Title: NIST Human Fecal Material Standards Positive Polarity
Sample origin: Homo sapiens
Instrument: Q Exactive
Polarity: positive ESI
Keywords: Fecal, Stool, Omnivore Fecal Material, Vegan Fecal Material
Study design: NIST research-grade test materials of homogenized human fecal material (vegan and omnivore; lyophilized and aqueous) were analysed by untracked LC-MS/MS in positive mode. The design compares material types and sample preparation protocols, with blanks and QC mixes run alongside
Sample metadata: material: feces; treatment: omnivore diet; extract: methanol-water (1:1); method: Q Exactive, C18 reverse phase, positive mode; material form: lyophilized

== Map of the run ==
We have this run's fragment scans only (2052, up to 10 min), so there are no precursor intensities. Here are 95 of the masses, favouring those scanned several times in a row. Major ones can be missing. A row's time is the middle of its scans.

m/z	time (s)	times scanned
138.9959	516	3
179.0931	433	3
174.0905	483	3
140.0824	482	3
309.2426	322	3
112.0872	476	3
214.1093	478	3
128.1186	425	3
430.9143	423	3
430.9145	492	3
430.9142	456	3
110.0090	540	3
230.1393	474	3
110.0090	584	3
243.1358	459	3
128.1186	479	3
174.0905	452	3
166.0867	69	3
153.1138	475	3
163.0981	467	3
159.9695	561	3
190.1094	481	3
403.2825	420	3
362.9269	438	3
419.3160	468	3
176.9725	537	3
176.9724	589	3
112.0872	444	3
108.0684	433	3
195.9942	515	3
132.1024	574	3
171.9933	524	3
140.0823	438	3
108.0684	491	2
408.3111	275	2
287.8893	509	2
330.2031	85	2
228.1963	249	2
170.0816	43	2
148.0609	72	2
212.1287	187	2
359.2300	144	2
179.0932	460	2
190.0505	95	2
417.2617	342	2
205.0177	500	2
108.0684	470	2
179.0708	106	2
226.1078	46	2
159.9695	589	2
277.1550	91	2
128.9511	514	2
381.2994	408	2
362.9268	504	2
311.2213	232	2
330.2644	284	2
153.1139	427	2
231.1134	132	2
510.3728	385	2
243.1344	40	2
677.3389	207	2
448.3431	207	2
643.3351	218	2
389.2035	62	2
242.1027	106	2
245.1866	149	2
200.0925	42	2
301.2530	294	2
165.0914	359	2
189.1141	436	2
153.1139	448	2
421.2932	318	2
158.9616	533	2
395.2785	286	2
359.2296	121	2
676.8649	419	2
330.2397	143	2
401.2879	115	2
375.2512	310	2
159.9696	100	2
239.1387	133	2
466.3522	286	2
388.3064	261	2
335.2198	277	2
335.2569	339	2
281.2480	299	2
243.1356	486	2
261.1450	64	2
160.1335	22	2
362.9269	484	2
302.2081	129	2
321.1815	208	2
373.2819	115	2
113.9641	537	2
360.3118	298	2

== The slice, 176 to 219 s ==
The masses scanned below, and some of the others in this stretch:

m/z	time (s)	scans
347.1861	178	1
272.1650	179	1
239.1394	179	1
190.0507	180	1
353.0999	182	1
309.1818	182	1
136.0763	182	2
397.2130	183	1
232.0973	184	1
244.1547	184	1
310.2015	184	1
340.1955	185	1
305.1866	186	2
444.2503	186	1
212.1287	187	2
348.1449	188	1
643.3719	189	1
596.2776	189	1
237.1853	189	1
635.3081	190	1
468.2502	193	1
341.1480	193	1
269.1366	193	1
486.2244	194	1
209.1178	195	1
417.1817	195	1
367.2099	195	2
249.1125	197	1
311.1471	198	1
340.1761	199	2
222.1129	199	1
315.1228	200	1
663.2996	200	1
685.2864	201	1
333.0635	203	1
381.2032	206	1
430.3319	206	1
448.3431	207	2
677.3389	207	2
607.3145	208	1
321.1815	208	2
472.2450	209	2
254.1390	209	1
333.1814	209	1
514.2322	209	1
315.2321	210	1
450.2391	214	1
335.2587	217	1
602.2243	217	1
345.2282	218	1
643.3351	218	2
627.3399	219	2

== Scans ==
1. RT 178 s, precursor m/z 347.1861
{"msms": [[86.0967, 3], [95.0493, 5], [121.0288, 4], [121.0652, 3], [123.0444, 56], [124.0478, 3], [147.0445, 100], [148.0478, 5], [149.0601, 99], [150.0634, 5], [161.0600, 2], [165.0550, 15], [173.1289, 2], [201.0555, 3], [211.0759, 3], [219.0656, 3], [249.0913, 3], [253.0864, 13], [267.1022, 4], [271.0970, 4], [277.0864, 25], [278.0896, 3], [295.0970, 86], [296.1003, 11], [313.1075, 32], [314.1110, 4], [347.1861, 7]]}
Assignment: Tentative composition C20H27O5+. (p = 0.63).
Fragment ions:
  347.1861 = C20H27O5+ precursor
  267.1022 = C17H15O3+
  165.0550 = C9H9O3+
  149.0601 = C9H9O2+
  147.0445 = C9H7O2+
  123.0444 = C7H7O2+
  121.0288 = C7H5O2+
  95.0493 = C6H7O+

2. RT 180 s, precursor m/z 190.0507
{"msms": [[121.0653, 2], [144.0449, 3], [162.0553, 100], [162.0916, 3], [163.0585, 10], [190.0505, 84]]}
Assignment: [M+H]+ of C10H7NO3; a weak lead is Kynurenic acid, O=C(O)c1cc(=O)c2ccccc2[nH]1 or something close to it. (p = 0.54). Class: Quinolines and derivatives.
Structure candidates for C10H7NO3 [M+H]+, most likely first:
  Kynurenic acid, O=C(O)c1cc(=O)c2ccccc2[nH]1 (27%)
  8-hydroxy-2-quinolinecarboxylic acid, O=C(O)c1ccc2cccc(O)c2n1 (5%)
  not listed (68%)
Fragment ions:
  190.0505 = C10H8NO3+ precursor
  162.0553 = C9H8NO2+ loss of CO

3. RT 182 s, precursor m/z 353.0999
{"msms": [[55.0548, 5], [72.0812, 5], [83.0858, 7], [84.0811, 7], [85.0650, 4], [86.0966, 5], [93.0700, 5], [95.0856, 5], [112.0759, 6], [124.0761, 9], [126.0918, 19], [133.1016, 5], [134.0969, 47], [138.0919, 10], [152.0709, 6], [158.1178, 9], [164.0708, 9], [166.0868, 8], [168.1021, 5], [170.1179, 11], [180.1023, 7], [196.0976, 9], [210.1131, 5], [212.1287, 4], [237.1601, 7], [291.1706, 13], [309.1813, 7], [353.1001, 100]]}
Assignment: Small ions: 170.1179 C9H16NO2+, 166.0868 C9H12NO2+, 158.1178 C8H16NO2+, 152.0709 C8H10NO2+, 138.0919 C8H12NO+, 134.0969 C9H12N+, 133.1016 C10H13+, 126.0918 C7H12NO+, 124.0761 C7H10NO+, 112.0759 C6H10NO+, 95.0856 C7H11+, 93.0700 C7H9+, 86.0966 C5H12N+, 85.0650 C5H9O+, 84.0811 C5H10N+, 83.0858 C6H11+, 72.0812 C4H10N+, 55.0548 C4H7+. Possible markers: 84.0811 (lysine or pipecolate immonium). Candidate ion formulas, none certain: C16H21N2O3S2+, score 0.17.

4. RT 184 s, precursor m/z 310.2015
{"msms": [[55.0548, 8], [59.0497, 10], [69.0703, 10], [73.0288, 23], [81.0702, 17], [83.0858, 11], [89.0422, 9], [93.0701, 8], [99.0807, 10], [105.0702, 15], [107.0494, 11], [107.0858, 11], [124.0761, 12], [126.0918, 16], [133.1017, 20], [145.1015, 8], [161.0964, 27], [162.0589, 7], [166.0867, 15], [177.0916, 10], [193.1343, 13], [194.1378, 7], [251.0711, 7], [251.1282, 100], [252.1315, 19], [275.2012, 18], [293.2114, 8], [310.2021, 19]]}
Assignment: Tentative composition C17H28NO4+. (p = 0.89).
Fragment ions:
  310.2021 = C17H28NO4+ precursor
  251.1282 = C14H19O4+ loss of C3H9N
  177.0916 = C11H13O2+
  166.0867 = C9H12NO2+
  161.0964 = C11H13O+
  145.1015 = C11H13+
  133.1017 = C10H13+
  126.0918 = C7H12NO+
  124.0761 = C7H10NO+
  107.0858 = C8H11+
  107.0494 = C7H7O+
  105.0702 = C8H9+
  99.0807 = C6H11O+
  93.0701 = C7H9+
  83.0858 = C6H11+
  81.0702 = C6H9+
  73.0288 = C3H5O2+
  69.0703 = C5H9+
  59.0497 = C3H7O+
  55.0548 = C4H7+

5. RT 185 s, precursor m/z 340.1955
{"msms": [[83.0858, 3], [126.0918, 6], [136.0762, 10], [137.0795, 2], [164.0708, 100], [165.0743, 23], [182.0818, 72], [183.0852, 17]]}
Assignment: Small ions: 136.0762 C8H10NO+, 126.0918 C7H12NO+. Candidate ion formulas, none certain: C18H30NO3S+, score 0.17.

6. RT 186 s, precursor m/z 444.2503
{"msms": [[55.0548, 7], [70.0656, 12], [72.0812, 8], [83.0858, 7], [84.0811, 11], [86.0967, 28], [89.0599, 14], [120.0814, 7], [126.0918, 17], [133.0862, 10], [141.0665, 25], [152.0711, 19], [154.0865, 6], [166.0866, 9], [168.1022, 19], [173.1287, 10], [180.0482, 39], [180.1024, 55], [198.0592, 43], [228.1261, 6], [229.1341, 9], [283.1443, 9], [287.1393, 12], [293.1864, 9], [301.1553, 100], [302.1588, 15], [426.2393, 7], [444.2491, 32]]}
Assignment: Small ions: 173.1287 C8H17N2O2+, 154.0865 C8H12NO2+, 152.0711 C8H10NO2+, 141.0665 C6H9N2O2+, 133.0862 C6H13O3+, 126.0918 C7H12NO+, 120.0814 C8H10N+, 89.0599 C4H9O2+, 86.0967 C5H12N+, 84.0811 C5H10N+, 83.0858 C6H11+, 72.0812 C4H10N+, 70.0656 C4H8N+, 55.0548 C4H7+. Possible markers: 86.0967 (leucine or isoleucine immonium).

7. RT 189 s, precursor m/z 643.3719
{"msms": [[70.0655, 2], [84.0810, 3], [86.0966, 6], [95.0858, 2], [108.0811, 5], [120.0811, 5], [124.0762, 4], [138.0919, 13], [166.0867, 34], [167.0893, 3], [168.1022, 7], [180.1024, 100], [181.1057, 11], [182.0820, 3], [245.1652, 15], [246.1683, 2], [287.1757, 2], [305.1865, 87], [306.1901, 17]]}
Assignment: Small ions: 138.0919 C8H12NO+, 86.0966 C5H12N+. Candidate ion formulas, none certain: C34H51N4O8+, score 0.11.

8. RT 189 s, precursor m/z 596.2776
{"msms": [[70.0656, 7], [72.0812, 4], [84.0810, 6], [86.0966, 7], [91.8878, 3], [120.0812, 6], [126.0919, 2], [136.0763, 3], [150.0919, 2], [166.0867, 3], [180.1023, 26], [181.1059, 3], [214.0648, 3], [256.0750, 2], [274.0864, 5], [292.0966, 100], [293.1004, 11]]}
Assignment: Small ions: 120.0812 C8H10N+, 86.0966 C5H12N+, 84.0810 C5H10N+, 70.0656 C4H8N+.

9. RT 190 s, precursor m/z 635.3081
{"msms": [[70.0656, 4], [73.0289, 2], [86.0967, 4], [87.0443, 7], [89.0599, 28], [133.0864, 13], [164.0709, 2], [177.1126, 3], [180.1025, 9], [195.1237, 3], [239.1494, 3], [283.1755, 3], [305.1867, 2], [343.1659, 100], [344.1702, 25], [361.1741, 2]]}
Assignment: Tentative composition C34H43N4O8+. This spectrum alone may not be enough to confirm it. (p = 0.74).
Fragment ions:
  343.1659 = C19H23N2O4+
  180.1025 = C10H14NO2+
  87.0443 = C4H7O2+

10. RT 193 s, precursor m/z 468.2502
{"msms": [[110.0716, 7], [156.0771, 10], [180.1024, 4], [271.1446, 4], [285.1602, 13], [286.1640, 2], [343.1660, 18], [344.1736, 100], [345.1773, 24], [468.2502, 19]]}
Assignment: Tentative composition C26H34N3O5+. May be an in-source fragment. (p = 0.89).
Fragment ions:
  468.2502 = C26H34N3O5+ precursor
  344.1736 = C19H24N2O4+•
  343.1660 = C19H23N2O4+
  285.1602 = C17H21N2O2+
  271.1446 = C16H19N2O2+
  156.0771 = C6H10N3O2+
  110.0716 = C5H8N3+

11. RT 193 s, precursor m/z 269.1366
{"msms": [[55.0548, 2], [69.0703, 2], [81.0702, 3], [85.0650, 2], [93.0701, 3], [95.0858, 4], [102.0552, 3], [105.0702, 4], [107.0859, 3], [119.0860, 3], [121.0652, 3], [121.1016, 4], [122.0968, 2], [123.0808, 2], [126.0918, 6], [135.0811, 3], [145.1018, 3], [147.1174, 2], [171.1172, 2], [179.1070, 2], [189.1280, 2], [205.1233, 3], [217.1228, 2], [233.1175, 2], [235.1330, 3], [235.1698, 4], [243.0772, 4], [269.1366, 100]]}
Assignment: The ion is C12H22NaO5+. This ion alone may not settle the call. (p = 0.98).
Fragment ions:
  269.1366 = C12H22NaO5+ precursor
  179.1070 = C11H15O2+
  147.1174 = C11H15+
  145.1018 = C11H13+
  135.0811 = C9H11O+
  123.0808 = C8H11O+
  121.1016 = C9H13+
  121.0652 = C8H9O+
  119.0860 = C9H11+
  107.0859 = C8H11+
  105.0702 = C8H9+
  95.0858 = C7H11+
  93.0701 = C7H9+
  85.0650 = C5H9O+
  81.0702 = C6H9+
  69.0703 = C5H9+
  55.0548 = C4H7+

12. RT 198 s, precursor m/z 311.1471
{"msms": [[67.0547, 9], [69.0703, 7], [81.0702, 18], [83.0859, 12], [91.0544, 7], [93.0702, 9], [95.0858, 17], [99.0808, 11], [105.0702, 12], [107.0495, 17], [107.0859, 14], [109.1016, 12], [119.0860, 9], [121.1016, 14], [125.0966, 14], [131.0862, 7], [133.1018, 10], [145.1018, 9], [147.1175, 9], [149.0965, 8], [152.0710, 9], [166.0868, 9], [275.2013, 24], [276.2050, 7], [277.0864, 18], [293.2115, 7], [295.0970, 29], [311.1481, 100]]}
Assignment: Tentative composition C14H24NaO6+. (p = 0.56).
Structure candidates for C14H24O6 [M+Na]+, most likely first:
  3,10-dihydroxy-4,9-dimethyldodec-6-enedioic acid, CC(CC=CCC(C)C(O)CC(=O)O)C(O)CC(=O)O (11%)
  not listed (89%)
Fragment ions:
  311.1481 = C14H24NaO6+ precursor
  149.0965 = C10H13O+
  147.1175 = C11H15+
  145.1018 = C11H13+
  133.1018 = C10H13+
  131.0862 = C10H11+
  125.0966 = C8H13O+
  121.1016 = C9H13+
  119.0860 = C9H11+
  109.1016 = C8H13+
  107.0859 = C8H11+
  107.0495 = C7H7O+
  105.0702 = C8H9+
  99.0808 = C6H11O+
  95.0858 = C7H11+
  93.0702 = C7H9+
  91.0544 = C7H7+
  83.0859 = C6H11+
  81.0702 = C6H9+
  69.0703 = C5H9+
  67.0547 = C5H7+

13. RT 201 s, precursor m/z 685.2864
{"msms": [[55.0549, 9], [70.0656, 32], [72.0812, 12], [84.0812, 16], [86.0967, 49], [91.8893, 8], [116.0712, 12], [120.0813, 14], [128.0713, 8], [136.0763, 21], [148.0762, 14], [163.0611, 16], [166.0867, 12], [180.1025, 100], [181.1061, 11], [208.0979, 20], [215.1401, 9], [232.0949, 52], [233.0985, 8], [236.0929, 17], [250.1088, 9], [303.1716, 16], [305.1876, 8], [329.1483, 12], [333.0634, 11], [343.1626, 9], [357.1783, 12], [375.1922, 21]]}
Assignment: Tentative composition C35H42N4NaO9+. This ion alone may not settle the call. (p = 0.71).
Fragment ions:
  375.1922 = C20H27N2O5+
  357.1783 = C15H25N4O6+
  343.1626 = C14H23N4O6+
  329.1483 = C16H22N2NaO4+
  303.1716 = C17H23N2O3+
  250.1088 = C13H16NO4+
  236.0929 = C12H14NO4+
  232.0949 = C11H15NNaO3+
  215.1401 = C10H19N2O3+
  208.0979 = C11H14NO3+
  180.1025 = C10H14NO2+
  166.0867 = C9H12NO2+
  148.0762 = C9H10NO+
  136.0763 = C8H10NO+
  128.0713 = C6H10NO2+
  120.0813 = C8H10N+
  116.0712 = C5H10NO2+
  86.0967 = C5H12N+
  84.0812 = C5H10N+
  72.0812 = C4H10N+
  70.0656 = C4H8N+
  55.0549 = C4H7+

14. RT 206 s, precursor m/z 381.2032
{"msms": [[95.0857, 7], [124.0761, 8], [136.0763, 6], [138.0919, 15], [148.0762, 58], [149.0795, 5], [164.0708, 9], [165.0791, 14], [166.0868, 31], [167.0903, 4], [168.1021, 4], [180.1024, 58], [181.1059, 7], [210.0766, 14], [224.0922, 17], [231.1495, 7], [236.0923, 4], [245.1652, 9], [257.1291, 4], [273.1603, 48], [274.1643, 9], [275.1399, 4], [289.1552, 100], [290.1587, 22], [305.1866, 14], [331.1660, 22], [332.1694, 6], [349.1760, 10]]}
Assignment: Likely metal adduct ion. (p = 0.58)

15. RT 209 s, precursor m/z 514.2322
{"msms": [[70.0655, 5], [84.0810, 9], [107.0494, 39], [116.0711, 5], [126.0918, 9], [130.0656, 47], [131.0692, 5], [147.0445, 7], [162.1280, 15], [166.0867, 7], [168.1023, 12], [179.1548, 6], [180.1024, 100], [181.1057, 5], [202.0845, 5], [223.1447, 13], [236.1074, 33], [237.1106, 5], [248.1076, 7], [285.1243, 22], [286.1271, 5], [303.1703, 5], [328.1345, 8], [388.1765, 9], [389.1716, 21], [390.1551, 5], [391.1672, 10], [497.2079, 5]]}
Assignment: Small ions: 162.1280 C11H16N+, 130.0656 C9H8N+, 126.0918 C7H12NO+, 116.0711 C5H10NO2+, 107.0494 C7H7O+, 84.0810 C5H10N+. Possible markers: 130.0656 (indole methylene). Candidate ion formulas, none certain: C25H37KN3O6+, score 0.19.

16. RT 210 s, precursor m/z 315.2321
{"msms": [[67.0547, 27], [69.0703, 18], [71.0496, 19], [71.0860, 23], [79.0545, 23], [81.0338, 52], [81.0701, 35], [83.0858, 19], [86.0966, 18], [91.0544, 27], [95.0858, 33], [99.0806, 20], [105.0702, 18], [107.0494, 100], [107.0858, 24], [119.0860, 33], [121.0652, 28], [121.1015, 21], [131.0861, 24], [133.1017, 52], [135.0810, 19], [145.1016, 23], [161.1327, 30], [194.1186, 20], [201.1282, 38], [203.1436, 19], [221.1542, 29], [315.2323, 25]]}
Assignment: Small ions: 161.1327 C12H17+, 145.1016 C11H13+, 135.0810 C9H11O+, 133.1017 C10H13+, 131.0861 C10H11+, 121.1015 C9H13+, 121.0652 C8H9O+, 119.0860 C9H11+, 107.0858 C8H11+, 107.0494 C7H7O+, 105.0702 C8H9+, 99.0806 C6H11O+, 95.0858 C7H11+, 91.0544 C7H7+, 86.0966 C5H12N+, 83.0858 C6H11+, 81.0701 C6H9+, 81.0338 C5H5O+, 79.0545 C6H7+, 71.0860 C5H11+, 71.0496 C4H7O+, 69.0703 C5H9+, 67.0547 C5H7+. Possible markers: 91.0544 (benzyl or tropylium), 86.0966 (leucine or isoleucine immonium).

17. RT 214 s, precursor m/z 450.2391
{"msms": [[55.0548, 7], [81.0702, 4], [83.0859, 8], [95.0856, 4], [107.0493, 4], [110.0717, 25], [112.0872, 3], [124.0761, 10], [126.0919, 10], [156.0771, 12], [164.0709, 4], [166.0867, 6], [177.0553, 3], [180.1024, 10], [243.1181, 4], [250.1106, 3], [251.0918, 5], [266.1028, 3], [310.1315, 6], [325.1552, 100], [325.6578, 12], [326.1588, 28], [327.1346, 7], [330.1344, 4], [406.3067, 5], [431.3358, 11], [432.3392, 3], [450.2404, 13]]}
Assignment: Small ions: 166.0867 C9H12NO2+, 156.0771 C6H10N3O2+, 126.0919 C7H12NO+, 124.0761 C7H10NO+, 110.0717 C5H8N3+, 83.0859 C6H11+, 55.0548 C4H7+. Possible markers: 110.0717 (histidine immonium). Candidate ion formulas, none certain: C26H32N3O4+, score 0.36.

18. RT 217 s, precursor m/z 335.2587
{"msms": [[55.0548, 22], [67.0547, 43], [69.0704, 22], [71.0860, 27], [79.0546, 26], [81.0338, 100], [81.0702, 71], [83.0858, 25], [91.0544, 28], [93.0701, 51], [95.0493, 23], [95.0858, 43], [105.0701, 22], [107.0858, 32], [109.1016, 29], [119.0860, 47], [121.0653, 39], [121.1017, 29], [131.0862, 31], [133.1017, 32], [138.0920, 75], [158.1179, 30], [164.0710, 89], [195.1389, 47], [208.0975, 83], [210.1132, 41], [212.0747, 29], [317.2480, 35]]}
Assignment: The ion is C21H35O3+. (p = 0.99).
Fragment ions:
  317.2480 = C21H33O2+ loss of H2O
  195.1389 = C12H19O2+
  133.1017 = C10H13+
  131.0862 = C10H11+
  121.1017 = C9H13+
  121.0653 = C8H9O+
  119.0860 = C9H11+
  109.1016 = C8H13+
  107.0858 = C8H11+
  105.0701 = C8H9+
  95.0858 = C7H11+
  95.0493 = C6H7O+
  93.0701 = C7H9+
  91.0544 = C7H7+
  83.0858 = C6H11+
  81.0702 = C6H9+
  81.0338 = C5H5O+
  79.0546 = C6H7+
  71.0860 = C5H11+
  69.0704 = C5H9+
  67.0547 = C5H7+
  55.0548 = C4H7+

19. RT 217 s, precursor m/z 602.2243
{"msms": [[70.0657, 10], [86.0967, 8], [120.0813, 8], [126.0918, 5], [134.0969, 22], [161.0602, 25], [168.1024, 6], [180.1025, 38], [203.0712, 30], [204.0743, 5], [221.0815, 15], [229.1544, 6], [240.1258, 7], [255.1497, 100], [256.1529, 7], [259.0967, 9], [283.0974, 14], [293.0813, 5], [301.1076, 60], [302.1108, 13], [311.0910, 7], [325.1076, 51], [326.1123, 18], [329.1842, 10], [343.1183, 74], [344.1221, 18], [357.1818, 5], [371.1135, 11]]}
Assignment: Small ions: 134.0969 C9H12N+, 126.0918 C7H12NO+, 120.0813 C8H10N+, 86.0967 C5H12N+, 70.0657 C4H8N+.

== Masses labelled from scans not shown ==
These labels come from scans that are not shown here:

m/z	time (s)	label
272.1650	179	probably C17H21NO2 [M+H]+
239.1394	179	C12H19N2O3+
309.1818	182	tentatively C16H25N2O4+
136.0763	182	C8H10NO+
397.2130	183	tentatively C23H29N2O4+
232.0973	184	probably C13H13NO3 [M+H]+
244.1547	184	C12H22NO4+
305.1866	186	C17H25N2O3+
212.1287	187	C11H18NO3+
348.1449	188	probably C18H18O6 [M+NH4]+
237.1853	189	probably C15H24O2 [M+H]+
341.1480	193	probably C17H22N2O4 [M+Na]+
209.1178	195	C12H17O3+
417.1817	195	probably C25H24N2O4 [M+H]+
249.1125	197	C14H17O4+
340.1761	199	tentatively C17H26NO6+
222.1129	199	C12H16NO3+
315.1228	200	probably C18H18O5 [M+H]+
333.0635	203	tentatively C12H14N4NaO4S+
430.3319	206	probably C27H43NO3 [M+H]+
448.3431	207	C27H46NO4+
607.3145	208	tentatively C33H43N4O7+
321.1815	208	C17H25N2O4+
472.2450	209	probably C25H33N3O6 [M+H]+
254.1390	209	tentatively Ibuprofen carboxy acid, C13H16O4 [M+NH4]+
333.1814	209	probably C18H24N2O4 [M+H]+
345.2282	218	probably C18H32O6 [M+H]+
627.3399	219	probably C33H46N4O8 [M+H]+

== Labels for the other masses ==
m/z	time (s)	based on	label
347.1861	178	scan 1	tentatively C20H27O5+
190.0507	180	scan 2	tentatively Kynurenic acid or an isomer, C10H7NO3 [M+H]+
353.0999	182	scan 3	unknown
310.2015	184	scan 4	tentatively C17H28NO4+
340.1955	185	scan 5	unknown
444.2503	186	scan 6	unknown
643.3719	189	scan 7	unknown
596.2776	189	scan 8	unknown
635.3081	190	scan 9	tentatively C34H43N4O8+
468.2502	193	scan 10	tentatively C26H34N3O5+
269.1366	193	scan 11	probably C12H22NaO5+
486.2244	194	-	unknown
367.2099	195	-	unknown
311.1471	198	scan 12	tentatively C14H24NaO6+
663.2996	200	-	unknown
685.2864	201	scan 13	tentatively C35H42N4NaO9+
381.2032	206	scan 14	probably a metal adduct ion
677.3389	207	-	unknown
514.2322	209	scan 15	unknown
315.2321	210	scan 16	unknown
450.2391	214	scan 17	unknown
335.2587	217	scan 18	C21H35O3+
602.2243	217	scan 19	unknown
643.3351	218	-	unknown